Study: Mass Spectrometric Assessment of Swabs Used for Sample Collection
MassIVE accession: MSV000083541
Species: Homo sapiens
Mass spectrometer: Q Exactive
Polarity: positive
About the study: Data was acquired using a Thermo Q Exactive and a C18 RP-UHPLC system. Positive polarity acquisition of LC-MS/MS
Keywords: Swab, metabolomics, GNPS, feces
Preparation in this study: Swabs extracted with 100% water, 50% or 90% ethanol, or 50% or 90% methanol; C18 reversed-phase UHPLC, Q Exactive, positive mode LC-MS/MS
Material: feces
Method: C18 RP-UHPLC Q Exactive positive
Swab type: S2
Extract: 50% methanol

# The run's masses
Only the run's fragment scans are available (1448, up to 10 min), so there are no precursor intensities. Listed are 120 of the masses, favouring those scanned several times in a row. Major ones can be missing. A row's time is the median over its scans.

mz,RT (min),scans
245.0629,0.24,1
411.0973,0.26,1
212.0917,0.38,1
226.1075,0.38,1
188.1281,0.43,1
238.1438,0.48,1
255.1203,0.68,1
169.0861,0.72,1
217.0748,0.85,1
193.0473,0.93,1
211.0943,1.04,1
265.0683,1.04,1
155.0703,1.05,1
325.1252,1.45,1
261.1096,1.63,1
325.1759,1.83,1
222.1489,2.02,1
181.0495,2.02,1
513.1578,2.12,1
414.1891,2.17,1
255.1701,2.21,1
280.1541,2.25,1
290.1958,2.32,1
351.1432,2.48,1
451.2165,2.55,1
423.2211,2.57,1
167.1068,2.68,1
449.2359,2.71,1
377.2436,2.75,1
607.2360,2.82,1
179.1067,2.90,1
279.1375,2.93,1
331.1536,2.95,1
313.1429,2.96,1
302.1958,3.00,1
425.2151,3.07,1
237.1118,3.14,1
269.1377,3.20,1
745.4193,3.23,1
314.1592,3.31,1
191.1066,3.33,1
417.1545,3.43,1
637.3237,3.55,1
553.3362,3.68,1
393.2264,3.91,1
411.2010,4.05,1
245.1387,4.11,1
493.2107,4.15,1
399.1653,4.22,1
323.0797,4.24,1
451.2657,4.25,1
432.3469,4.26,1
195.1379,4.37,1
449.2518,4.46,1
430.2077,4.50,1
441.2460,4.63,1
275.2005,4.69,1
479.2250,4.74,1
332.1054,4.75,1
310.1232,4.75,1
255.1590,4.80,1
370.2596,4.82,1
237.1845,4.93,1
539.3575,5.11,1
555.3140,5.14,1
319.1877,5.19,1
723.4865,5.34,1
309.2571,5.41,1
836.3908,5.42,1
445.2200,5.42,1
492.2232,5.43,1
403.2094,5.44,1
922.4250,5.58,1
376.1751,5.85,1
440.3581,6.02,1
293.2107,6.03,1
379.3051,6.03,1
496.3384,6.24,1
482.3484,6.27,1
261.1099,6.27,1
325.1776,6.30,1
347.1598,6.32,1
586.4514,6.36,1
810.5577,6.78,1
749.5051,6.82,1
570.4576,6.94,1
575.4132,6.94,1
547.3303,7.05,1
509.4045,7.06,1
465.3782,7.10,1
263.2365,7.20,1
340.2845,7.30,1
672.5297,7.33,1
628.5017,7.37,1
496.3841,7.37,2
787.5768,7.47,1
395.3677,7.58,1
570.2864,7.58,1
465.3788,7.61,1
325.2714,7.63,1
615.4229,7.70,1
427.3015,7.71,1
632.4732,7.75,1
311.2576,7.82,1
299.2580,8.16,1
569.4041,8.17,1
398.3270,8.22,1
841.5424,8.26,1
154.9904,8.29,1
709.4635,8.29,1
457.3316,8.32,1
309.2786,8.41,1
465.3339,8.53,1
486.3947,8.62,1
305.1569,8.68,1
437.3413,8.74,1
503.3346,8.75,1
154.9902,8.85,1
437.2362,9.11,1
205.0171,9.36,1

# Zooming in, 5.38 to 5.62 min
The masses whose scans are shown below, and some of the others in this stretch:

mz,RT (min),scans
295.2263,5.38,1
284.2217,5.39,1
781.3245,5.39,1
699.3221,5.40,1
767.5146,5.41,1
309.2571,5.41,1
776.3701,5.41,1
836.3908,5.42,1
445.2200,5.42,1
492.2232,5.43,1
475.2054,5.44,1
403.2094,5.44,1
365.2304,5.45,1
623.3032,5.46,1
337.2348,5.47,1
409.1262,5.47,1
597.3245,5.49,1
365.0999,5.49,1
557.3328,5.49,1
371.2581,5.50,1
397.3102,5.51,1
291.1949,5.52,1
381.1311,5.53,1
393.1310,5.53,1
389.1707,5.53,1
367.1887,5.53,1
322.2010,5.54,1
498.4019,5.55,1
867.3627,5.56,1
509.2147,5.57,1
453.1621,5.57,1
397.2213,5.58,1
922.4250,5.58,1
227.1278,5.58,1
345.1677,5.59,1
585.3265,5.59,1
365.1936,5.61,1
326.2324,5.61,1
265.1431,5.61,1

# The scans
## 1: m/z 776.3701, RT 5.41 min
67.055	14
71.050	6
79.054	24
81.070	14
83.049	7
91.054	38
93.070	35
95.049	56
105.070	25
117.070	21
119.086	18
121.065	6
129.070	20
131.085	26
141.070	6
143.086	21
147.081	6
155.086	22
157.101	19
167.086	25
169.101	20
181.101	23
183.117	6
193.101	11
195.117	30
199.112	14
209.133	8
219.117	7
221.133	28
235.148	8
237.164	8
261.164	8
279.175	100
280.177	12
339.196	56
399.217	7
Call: Likely formula C36H54O17 ([M+NH4]+, ion C36H58NO17+). Estimated probability 0.85.
Assigned peaks:
m/z 67.055 C5H7+
m/z 71.050 C4H7O+
m/z 79.054 C6H7+
m/z 81.070 C6H9+
m/z 83.049 C5H7O+
m/z 91.054 C7H7+
m/z 93.070 C7H9+
m/z 95.049 C6H7O+
m/z 105.070 C8H9+
m/z 117.070 C9H9+
m/z 119.086 C9H11+
m/z 121.065 C8H9O+
m/z 129.070 C10H9+
m/z 131.085 C10H11+
m/z 141.070 C11H9+
m/z 143.086 C11H11+
m/z 147.081 C10H11O+
m/z 155.086 C12H11+
m/z 157.101 C12H13+
m/z 167.086 C13H11+
m/z 169.101 C13H13+
m/z 181.101 C14H13+
m/z 183.117 C14H15+
m/z 193.101 C15H13+
m/z 195.117 C15H15+
m/z 199.112 C14H15O+
m/z 209.133 C16H17+
m/z 219.117 C17H15+
m/z 221.133 C17H17+
m/z 235.148 C18H19+
m/z 237.164 C18H21+
m/z 261.164 C20H21+
m/z 279.175 C20H23O+
m/z 339.196 C22H27O3+
m/z 399.217 C24H31O5+

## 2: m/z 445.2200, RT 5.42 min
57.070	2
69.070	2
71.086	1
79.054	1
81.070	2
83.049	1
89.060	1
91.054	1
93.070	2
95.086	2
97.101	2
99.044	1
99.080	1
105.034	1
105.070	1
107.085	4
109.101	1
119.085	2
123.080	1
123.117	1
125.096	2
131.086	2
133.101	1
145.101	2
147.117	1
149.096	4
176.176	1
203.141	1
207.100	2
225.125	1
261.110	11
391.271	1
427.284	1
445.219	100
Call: Best ion formula, uncertain: C23H34NaO7+. This ion alone may not settle the call. Estimated probability 0.51.
Assigned peaks:
m/z 57.070 C4H9+
m/z 69.070 C5H9+
m/z 71.086 C5H11+
m/z 79.054 C6H7+
m/z 81.070 C6H9+
m/z 83.049 C5H7O+
m/z 89.060 C4H9O2+
m/z 91.054 C7H7+
m/z 93.070 C7H9+
m/z 95.086 C7H11+
m/z 97.101 C7H13+
m/z 99.044 C5H7O2+
m/z 99.080 C6H11O+
m/z 105.034 C7H5O+
m/z 105.070 C8H9+
m/z 107.085 C8H11+
m/z 109.101 C8H13+
m/z 119.085 C9H11+
m/z 123.080 C8H11O+
m/z 123.117 C9H15+
m/z 125.096 C8H13O+
m/z 131.086 C10H11+
m/z 133.101 C10H13+
m/z 145.101 C11H13+
m/z 147.117 C11H15+
m/z 149.096 C10H13O+
m/z 203.141 C12H20NaO+
m/z 207.100 C10H16NaO3+
m/z 225.125 C14H18NaO+
m/z 261.110 C13H18NaO4+
m/z 445.219 C23H34NaO7+ precursor

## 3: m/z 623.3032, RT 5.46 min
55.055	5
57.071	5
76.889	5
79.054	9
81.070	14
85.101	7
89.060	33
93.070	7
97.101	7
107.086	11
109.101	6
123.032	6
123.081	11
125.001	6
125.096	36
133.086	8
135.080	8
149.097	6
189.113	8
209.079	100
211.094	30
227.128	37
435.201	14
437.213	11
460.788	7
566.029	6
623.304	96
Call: Best ion formula, uncertain: C30H48NaO12+. Estimated probability 0.58.
Assigned peaks:
m/z 55.055 C4H7+
m/z 57.071 C4H9+
m/z 79.054 C6H7+
m/z 81.070 C6H9+
m/z 85.101 C6H13+
m/z 89.060 C4H9O2+
m/z 93.070 C7H9+
m/z 97.101 C7H13+
m/z 107.086 C8H11+
m/z 109.101 C8H13+
m/z 123.081 C8H11O+
m/z 125.096 C8H13O+
m/z 133.086 C6H13O3+
m/z 135.080 C9H11O+
m/z 149.097 C10H13O+
m/z 189.113 C9H17O4+
m/z 209.079 C9H14NaO4+
m/z 211.094 C9H16NaO4+
m/z 227.128 C12H19O4+
m/z 623.304 C30H48NaO12+ precursor

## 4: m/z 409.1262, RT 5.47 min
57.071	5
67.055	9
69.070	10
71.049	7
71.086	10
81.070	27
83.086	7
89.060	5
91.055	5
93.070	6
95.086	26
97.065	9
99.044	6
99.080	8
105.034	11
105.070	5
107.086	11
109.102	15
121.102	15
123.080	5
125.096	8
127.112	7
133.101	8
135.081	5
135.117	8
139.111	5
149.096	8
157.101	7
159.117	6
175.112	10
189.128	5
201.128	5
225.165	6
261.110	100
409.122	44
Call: Likely formula C21H22O7 ([M+Na]+, ion C21H22NaO7+). Estimated probability 0.84.
Assigned peaks:
m/z 57.071 C4H9+
m/z 67.055 C5H7+
m/z 69.070 C5H9+
m/z 71.049 C4H7O+
m/z 71.086 C5H11+
m/z 81.070 C6H9+
m/z 83.086 C6H11+
m/z 89.060 C4H9O2+
m/z 91.055 C7H7+
m/z 93.070 C7H9+
m/z 95.086 C7H11+
m/z 97.065 C6H9O+
m/z 99.044 C5H7O2+
m/z 99.080 C6H11O+
m/z 105.034 C7H5O+
m/z 105.070 C8H9+
m/z 107.086 C8H11+
m/z 109.102 C8H13+
m/z 121.102 C9H13+
m/z 123.080 C8H11O+
m/z 125.096 C8H13O+
m/z 127.112 C8H15O+
m/z 133.101 C10H13+
m/z 135.081 C9H11O+
m/z 135.117 C10H15+
m/z 149.096 C10H13O+
m/z 157.101 C12H13+
m/z 159.117 C12H15+
m/z 175.112 C12H15O+
m/z 189.128 C13H17O+
m/z 201.128 C14H17O+
m/z 261.110 C13H18NaO4+
m/z 409.122 C21H22NaO7+ precursor

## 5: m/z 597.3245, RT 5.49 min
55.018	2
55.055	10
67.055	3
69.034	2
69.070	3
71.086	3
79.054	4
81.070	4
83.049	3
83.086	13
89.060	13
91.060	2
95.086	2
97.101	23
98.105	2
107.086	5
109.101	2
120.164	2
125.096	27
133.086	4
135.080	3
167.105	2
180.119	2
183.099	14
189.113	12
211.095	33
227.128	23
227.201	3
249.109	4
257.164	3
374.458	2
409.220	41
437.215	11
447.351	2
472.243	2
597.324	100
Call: Best ion formula, uncertain: C29H50NaO11+.
Assigned peaks:
m/z 55.018 C3H3O+
m/z 55.055 C4H7+
m/z 67.055 C5H7+
m/z 69.034 C4H5O+
m/z 69.070 C5H9+
m/z 71.086 C5H11+
m/z 79.054 C6H7+
m/z 81.070 C6H9+
m/z 83.049 C5H7O+
m/z 83.086 C6H11+
m/z 89.060 C4H9O2+
m/z 95.086 C7H11+
m/z 97.101 C7H13+
m/z 107.086 C8H11+
m/z 109.101 C8H13+
m/z 125.096 C8H13O+
m/z 133.086 C6H13O3+
m/z 135.080 C9H11O+
m/z 183.099 C8H16NaO3+
m/z 189.113 C9H17O4+
m/z 211.095 C9H16NaO4+
m/z 227.128 C12H19O4+
m/z 227.201 C14H27O2+
m/z 249.109 C12H18NaO4+
m/z 409.220 C20H34NaO7+
m/z 437.215 C21H34NaO8+
m/z 597.324 C29H50NaO11+ precursor

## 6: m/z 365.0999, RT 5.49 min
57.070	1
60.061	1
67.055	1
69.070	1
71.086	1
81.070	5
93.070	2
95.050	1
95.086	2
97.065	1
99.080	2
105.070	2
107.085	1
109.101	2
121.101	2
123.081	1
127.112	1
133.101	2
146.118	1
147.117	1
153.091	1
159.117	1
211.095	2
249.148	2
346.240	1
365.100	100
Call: Best ion formula, uncertain: C19H18NaO6+. Estimated probability 0.69.
Assigned peaks:
m/z 57.070 C4H9+
m/z 67.055 C5H7+
m/z 69.070 C5H9+
m/z 71.086 C5H11+
m/z 81.070 C6H9+
m/z 93.070 C7H9+
m/z 95.050 C6H7O+
m/z 95.086 C7H11+
m/z 97.065 C6H9O+
m/z 99.080 C6H11O+
m/z 105.070 C8H9+
m/z 107.085 C8H11+
m/z 109.101 C8H13+
m/z 121.101 C9H13+
m/z 123.081 C8H11O+
m/z 133.101 C10H13+
m/z 147.117 C11H15+
m/z 153.091 C9H13O2+
m/z 159.117 C12H15+
m/z 365.100 C19H18NaO6+ precursor

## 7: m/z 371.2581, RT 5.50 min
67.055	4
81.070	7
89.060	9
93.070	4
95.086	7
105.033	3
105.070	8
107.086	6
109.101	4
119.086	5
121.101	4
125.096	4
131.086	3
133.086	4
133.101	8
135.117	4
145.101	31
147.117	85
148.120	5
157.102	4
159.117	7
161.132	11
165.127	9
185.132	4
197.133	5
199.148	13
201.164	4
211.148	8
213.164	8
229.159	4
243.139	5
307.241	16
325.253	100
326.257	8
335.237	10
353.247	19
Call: Ion formula C24H35O3+; adduct and structure open. Estimated probability 1.00. Class: Steroids and steroid derivatives.
Assigned peaks:
m/z 81.070 C6H9+
m/z 93.070 C7H9+
m/z 95.086 C7H11+
m/z 105.070 C8H9+
m/z 107.086 C8H11+
m/z 119.086 C9H11+
m/z 133.101 C10H13+
m/z 145.101 C11H13+
m/z 147.117 C11H15+
m/z 159.117 C12H15+
m/z 161.132 C12H17+
m/z 165.127 C11H17O+
m/z 197.133 C15H17+
m/z 199.148 C15H19+
m/z 211.148 C16H19+
m/z 213.164 C16H21+
m/z 243.139 C16H19O2+
m/z 307.241 C23H31+ (CH2O2 + H2O lost)
m/z 325.253 C23H33O+ (CH2O2 lost)
m/z 335.237 C24H31O+ (2 H2O lost)
m/z 353.247 C24H33O2+ (H2O lost)

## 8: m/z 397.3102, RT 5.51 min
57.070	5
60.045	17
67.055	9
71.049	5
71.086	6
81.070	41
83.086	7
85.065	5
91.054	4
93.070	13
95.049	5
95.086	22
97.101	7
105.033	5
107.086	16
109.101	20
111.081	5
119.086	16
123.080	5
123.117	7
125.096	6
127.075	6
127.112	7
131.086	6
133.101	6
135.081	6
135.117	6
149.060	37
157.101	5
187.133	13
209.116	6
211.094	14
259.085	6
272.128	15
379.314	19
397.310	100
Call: Best ion formula, uncertain: C27H41O2+. Estimated probability 0.68.
Ranked candidates for C27H44O4 [M+H-2H2O]+:
Calcitetrol, C=C1C(=CC=C2CCCC3(C)C2CCC3C(C)CCC(O)C(C)(C)O)CC(O)CC1O, p=0.10
not listed, p=0.90
Assigned peaks:
m/z 57.070 C4H9+
m/z 67.055 C5H7+
m/z 71.049 C4H7O+
m/z 71.086 C5H11+
m/z 81.070 C6H9+
m/z 83.086 C6H11+
m/z 85.065 C5H9O+
m/z 91.054 C7H7+
m/z 93.070 C7H9+
m/z 95.049 C6H7O+
m/z 95.086 C7H11+
m/z 97.101 C7H13+
m/z 105.033 C7H5O+
m/z 107.086 C8H11+
m/z 109.101 C8H13+
m/z 111.081 C7H11O+
m/z 119.086 C9H11+
m/z 123.080 C8H11O+
m/z 123.117 C9H15+
m/z 125.096 C8H13O+
m/z 127.075 C7H11O2+
m/z 127.112 C8H15O+
m/z 131.086 C10H11+
m/z 133.101 C10H13+
m/z 135.081 C9H11O+
m/z 135.117 C10H15+
m/z 149.060 C9H9O2+
m/z 157.101 C12H13+
m/z 397.310 C27H41O2+ precursor

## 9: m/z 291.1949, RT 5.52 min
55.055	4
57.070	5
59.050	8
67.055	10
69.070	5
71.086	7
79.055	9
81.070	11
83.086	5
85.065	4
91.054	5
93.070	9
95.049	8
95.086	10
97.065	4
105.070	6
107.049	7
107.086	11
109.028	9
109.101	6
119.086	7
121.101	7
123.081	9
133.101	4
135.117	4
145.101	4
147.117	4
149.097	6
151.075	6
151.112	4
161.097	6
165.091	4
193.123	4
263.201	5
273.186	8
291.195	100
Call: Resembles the [M+H-H2O]+ spectrum of FA 18:3;O2 (m/z 293.2111); the precursor differs by -H2. Ion formula C18H27O3+. The formula is firmer than the structure.
Assigned peaks:
m/z 55.055 C4H7+
m/z 67.055 C5H7+
m/z 69.070 C5H9+
m/z 79.055 C6H7+
m/z 81.070 C6H9+
m/z 83.086 C6H11+
m/z 85.065 C5H9O+
m/z 91.054 C7H7+
m/z 93.070 C7H9+
m/z 95.049 C6H7O+
m/z 95.086 C7H11+
m/z 97.065 C6H9O+
m/z 105.070 C8H9+
m/z 107.049 C7H7O+
m/z 107.086 C8H11+
m/z 109.101 C8H13+
m/z 119.086 C9H11+
m/z 121.101 C9H13+
m/z 123.081 C8H11O+
m/z 133.101 C10H13+
m/z 135.117 C10H15+
m/z 145.101 C11H13+
m/z 147.117 C11H15+
m/z 149.097 C10H13O+
m/z 151.112 C10H15O+
m/z 161.097 C11H13O+
m/z 273.186 C18H25O2+ (H2O lost)
m/z 291.195 C18H27O3+ precursor

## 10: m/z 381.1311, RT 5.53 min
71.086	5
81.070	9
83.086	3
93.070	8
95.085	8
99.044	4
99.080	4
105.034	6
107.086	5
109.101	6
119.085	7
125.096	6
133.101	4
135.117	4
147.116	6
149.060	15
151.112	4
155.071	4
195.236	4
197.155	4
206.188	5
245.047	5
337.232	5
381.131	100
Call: Best ion formula, uncertain: C20H22NaO6+. A better scan would help confirm this. Estimated probability 0.81.
Ranked candidates for C20H22O6 [M+Na]+:
pinoresinol, COc1cc(C2OCC3C(c4ccc(O)c(OC)c4)OCC23)ccc1O, p=0.10
Columbin, CC12CC(c3ccoc3)OC(=O)C1CCC1(C)C2C2C=CC1(O)C(=O)O2, p=0.03
not listed, p=0.87
Assigned peaks:
m/z 71.086 C5H11+
m/z 81.070 C6H9+
m/z 83.086 C6H11+
m/z 93.070 C7H9+
m/z 95.085 C7H11+
m/z 99.044 C5H7O2+
m/z 99.080 C6H11O+
m/z 105.034 C7H5O+
m/z 107.086 C8H11+
m/z 109.101 C8H13+
m/z 119.085 C9H11+
m/z 125.096 C8H13O+
m/z 133.101 C10H13+
m/z 135.117 C10H15+
m/z 147.116 C11H15+
m/z 149.060 C9H9O2+
m/z 151.112 C10H15O+
m/z 155.071 C8H11O3+
m/z 381.131 C20H22NaO6+ precursor

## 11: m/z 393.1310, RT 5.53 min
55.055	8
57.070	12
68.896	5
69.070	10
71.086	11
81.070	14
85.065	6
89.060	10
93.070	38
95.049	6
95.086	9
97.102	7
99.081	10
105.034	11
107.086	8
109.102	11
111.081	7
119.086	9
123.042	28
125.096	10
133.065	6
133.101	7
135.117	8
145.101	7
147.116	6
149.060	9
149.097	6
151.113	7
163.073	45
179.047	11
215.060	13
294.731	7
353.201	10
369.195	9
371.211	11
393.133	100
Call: By mass alone: 147.116 C11H15+, 145.101 C11H13+, 135.117 C10H15+, 133.101 C10H13+, 125.096 C8H13O+, 119.086 C9H11+, 111.081 C7H11O+, 109.102 C8H13+, 107.086 C8H11+, 99.081 C6H11O+, 97.102 C7H13+, 95.086 C7H11+, 95.049 C6H7O+, 93.070 C7H9+, 89.060 C4H9O2+, 85.065 C5H9O+, 81.070 C6H9+, 71.086 C5H11+, 69.070 C5H9+, 57.070 C4H9+, 55.055 C4H7+. Possible markers: 89.060 (polyethylene glycol unit). Candidate ion formulas, none certain: C21H22NaO6+ 0.10. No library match.

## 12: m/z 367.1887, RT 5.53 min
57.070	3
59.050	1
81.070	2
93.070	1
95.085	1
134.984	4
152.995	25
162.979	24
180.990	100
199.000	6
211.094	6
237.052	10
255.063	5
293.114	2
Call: Likely formula C16H31O7P ([M+H]+, ion C16H32O7P+). Estimated probability 0.94. Class: Organic phosphonic acids and derivatives.
Ranked candidates for C16H31O7P [M+H]+:
CCCCOC(=O)CC(C(=O)O)P(=O)(OCCCC)OCCCC (in silico), p=0.07
CCCCOC(=O)CC(C(=O)OCCCC)P(=O)(OCC)OCC (in silico), p=0.05
not listed, p=0.88
Assigned peaks:
m/z 152.995 C3H6O5P+
m/z 162.979 C4H4O5P+
m/z 180.990 C4H6O6P+
m/z 199.000 C4H8O7P+
m/z 237.052 C8H14O6P+
m/z 255.063 C8H16O7P+

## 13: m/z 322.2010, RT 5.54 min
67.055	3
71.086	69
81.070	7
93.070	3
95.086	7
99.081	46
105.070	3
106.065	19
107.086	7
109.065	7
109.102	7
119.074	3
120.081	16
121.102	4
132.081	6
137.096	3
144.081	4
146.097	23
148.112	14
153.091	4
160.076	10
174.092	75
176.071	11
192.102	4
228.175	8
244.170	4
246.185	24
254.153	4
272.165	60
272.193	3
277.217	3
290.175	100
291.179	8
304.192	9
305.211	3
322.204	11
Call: Likely formula C18H27NO4 ([M+H]+, ion C18H28NO4+). Estimated probability 0.80.
Assigned peaks:
m/z 71.086 C5H11+
m/z 81.070 C6H9+
m/z 95.086 C7H11+
m/z 99.081 C6H11O+
m/z 106.065 C7H8N+
m/z 107.086 C8H11+
m/z 109.065 C7H9O+
m/z 109.102 C8H13+
m/z 120.081 C8H10N+
m/z 132.081 C9H10N+
m/z 146.097 C10H12N+
m/z 148.112 C10H14N+
m/z 160.076 C10H10NO+
m/z 174.092 C11H12NO+
m/z 176.071 C10H10NO2+
m/z 192.102 C11H14NO2+
m/z 228.175 C16H22N+ (C2H6O4 lost)
m/z 244.170 C16H22NO+ (C2H6O3 lost)
m/z 246.185 C16H24NO+ (C2H4O3 lost)
m/z 272.165 C17H22NO2+
m/z 290.175 C17H24NO3+ (CH4O lost)
m/z 304.192 C18H26NO3+ (H2O lost)
m/z 322.204 C18H28NO4+ precursor

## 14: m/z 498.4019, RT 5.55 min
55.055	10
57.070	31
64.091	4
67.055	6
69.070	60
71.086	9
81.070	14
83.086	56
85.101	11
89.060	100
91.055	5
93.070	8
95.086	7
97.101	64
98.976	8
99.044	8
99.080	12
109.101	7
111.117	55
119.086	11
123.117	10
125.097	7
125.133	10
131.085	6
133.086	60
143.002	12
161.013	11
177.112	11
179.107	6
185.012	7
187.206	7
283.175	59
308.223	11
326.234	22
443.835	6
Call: Likely formula C25H52O8 ([M+NH4]+, ion C25H56NO8+). Estimated probability 0.85.
Ranked candidates for C25H52O8 [M+NH4]+:
CCCCCCCCCCCC(O)COCCOCCOCCOCCOCCOCCO (in silico), p=0.10
CCCCCCCCCCCOCCOCCOCCOCCOCCOCCOCCO, p=0.04
not listed, p=0.86
Assigned peaks:
m/z 55.055 C4H7+
m/z 57.070 C4H9+
m/z 67.055 C5H7+
m/z 69.070 C5H9+
m/z 71.086 C5H11+
m/z 81.070 C6H9+
m/z 83.086 C6H11+
m/z 85.101 C6H13+
m/z 89.060 C4H9O2+
m/z 91.055 C7H7+
m/z 93.070 C7H9+
m/z 95.086 C7H11+
m/z 97.101 C7H13+
m/z 99.044 C5H7O2+
m/z 99.080 C6H11O+
m/z 109.101 C8H13+
m/z 111.117 C8H15+
m/z 119.086 C9H11+
m/z 123.117 C9H15+
m/z 125.097 C8H13O+
m/z 125.133 C9H17+
m/z 131.085 C10H11+
m/z 133.086 C6H13O3+
m/z 177.112 C8H17O4+
m/z 179.107 C11H15O2+
m/z 187.206 C12H27O+
m/z 283.175 C12H27O7+

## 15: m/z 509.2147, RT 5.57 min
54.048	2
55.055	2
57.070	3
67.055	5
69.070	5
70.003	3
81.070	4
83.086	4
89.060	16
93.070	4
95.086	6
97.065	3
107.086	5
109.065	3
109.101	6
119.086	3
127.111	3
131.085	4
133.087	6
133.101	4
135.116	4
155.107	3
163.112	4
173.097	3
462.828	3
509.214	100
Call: Best ion formula, uncertain: C24H38KO9+. This ion alone may not settle the call. Estimated probability 0.55.
Assigned peaks:
m/z 55.055 C4H7+
m/z 57.070 C4H9+
m/z 67.055 C5H7+
m/z 69.070 C5H9+
m/z 81.070 C6H9+
m/z 83.086 C6H11+
m/z 89.060 C4H9O2+
m/z 93.070 C7H9+
m/z 95.086 C7H11+
m/z 97.065 C6H9O+
m/z 107.086 C8H11+
m/z 109.065 C7H9O+
m/z 109.101 C8H13+
m/z 119.086 C9H11+
m/z 127.111 C8H15O+
m/z 131.085 C10H11+
m/z 133.087 C6H13O3+
m/z 133.101 C10H13+
m/z 135.116 C10H15+
m/z 155.107 C9H15O2+
m/z 163.112 C11H15O+
m/z 173.097 C12H13O+
m/z 509.214 C24H38KO9+ precursor

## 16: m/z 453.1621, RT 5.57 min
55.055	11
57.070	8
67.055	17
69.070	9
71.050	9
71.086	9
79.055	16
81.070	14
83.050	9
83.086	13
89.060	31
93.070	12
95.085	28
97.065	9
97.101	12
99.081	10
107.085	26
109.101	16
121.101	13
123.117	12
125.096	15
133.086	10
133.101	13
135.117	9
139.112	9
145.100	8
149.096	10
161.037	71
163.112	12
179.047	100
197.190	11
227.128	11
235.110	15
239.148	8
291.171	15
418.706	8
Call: By mass alone: 163.112 C11H15O+, 139.112 C9H15O+, 135.117 C10H15+, 133.101 C10H13+, 133.086 C6H13O3+, 125.096 C8H13O+, 123.117 C9H15+, 121.101 C9H13+, 109.101 C8H13+, 107.085 C8H11+, 99.081 C6H11O+, 97.101 C7H13+, 97.065 C6H9O+, 95.085 C7H11+, 93.070 C7H9+, 89.060 C4H9O2+, 83.086 C6H11+, 83.050 C5H7O+, 81.070 C6H9+, 79.055 C6H7+, 71.086 C5H11+, 71.050 C4H7O+, 69.070 C5H9+, 67.055 C5H7+, 57.070 C4H9+, 55.055 C4H7+. Possible markers: 89.060 (polyethylene glycol unit). Formula: undetermined. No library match.

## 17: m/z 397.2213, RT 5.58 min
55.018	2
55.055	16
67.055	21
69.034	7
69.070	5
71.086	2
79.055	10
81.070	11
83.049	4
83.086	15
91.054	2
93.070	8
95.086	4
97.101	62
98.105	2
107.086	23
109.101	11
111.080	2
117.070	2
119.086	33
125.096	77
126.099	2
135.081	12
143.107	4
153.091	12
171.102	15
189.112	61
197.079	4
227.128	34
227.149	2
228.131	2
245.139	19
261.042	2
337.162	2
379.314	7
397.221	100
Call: Best ion formula, uncertain: C21H33O7+. This ion alone may not settle the call. Estimated probability 0.75.
Assigned peaks:
m/z 55.055 C4H7+
m/z 67.055 C5H7+
m/z 69.034 C4H5O+
m/z 69.070 C5H9+
m/z 79.055 C6H7+
m/z 81.070 C6H9+
m/z 83.049 C5H7O+
m/z 83.086 C6H11+
m/z 93.070 C7H9+
m/z 95.086 C7H11+
m/z 97.101 C7H13+
m/z 107.086 C8H11+
m/z 109.101 C8H13+
m/z 119.086 C9H11+
m/z 125.096 C8H13O+
m/z 135.081 C9H11O+
m/z 143.107 C8H15O2+
m/z 153.091 C9H13O2+
m/z 171.102 C9H15O3+
m/z 189.112 C9H17O4+
m/z 227.128 C12H19O4+
m/z 245.139 C12H21O5+
m/z 397.221 C21H33O7+ precursor

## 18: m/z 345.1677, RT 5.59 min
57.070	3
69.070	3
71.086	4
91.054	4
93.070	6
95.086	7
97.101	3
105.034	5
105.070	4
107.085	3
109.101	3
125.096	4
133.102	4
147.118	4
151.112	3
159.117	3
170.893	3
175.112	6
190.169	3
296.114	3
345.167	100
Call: Likely formula C18H26O5 ([M+Na]+, ion C18H26NaO5+). Estimated probability 0.91.
Ranked candidates for C18H26O5 [M+Na]+:
Zeranol, CC1CCCC(O)CCCCCc2cc(O)cc(O)c2C(=O)O1, p=0.31
not listed, p=0.69
Assigned peaks:
m/z 57.070 C4H9+
m/z 69.070 C5H9+
m/z 71.086 C5H11+
m/z 91.054 C7H7+
m/z 93.070 C7H9+
m/z 95.086 C7H11+
m/z 97.101 C7H13+
m/z 105.034 C7H5O+
m/z 105.070 C8H9+
m/z 107.085 C8H11+
m/z 109.101 C8H13+
m/z 125.096 C8H13O+
m/z 133.102 C10H13+
m/z 147.118 C11H15+
m/z 151.112 C10H15O+
m/z 159.117 C12H15+
m/z 175.112 C12H15O+
m/z 345.167 C18H26NaO5+ precursor

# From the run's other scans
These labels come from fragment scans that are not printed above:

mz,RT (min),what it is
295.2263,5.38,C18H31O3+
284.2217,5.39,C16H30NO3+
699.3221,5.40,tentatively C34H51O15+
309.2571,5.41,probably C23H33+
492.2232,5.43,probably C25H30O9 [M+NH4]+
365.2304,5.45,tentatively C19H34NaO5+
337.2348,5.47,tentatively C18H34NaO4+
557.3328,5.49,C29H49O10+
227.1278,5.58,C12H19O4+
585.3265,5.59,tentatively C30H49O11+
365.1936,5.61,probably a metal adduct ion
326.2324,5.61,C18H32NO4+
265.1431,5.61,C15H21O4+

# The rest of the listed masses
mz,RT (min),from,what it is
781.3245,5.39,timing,probably [M+Na]+ of the molecule that gives 776.3701 (C36H54O17)
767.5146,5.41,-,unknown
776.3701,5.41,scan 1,probably C36H54O17 [M+NH4]+
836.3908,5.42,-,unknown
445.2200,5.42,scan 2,tentatively C23H34NaO7+
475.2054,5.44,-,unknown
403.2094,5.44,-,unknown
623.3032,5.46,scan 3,tentatively C30H48NaO12+
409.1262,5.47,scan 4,probably C21H22O7 [M+Na]+
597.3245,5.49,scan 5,tentatively C29H50NaO11+
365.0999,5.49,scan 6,tentatively C19H18NaO6+
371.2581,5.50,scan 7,C24H35O3+
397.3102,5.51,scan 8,tentatively C27H41O2+
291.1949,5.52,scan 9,C18H27O3+
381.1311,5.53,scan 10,tentatively C20H22NaO6+
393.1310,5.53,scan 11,unknown
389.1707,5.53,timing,probably [M+Na]+ of the molecule that gives 367.1887 (C16H31O7P)
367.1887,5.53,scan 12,probably C16H31O7P [M+H]+
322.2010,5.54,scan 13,probably C18H27NO4 [M+H]+
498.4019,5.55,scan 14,probably C25H52O8 [M+NH4]+
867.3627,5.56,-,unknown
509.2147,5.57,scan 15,tentatively C24H38KO9+
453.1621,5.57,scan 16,unknown
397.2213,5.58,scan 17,tentatively C21H33O7+
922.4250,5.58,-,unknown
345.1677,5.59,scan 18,probably C18H26O5 [M+Na]+

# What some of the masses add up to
- At 5.41 min, 2 masses probably come from one molecule, C36H54O17: 776.3701 [M+NH4]+ and 781.3245 [M+Na]+.
- At 5.53 min, 2 masses probably come from one molecule, C16H31O7P: 367.1887 [M+H]+ and 389.1707 [M+Na]+.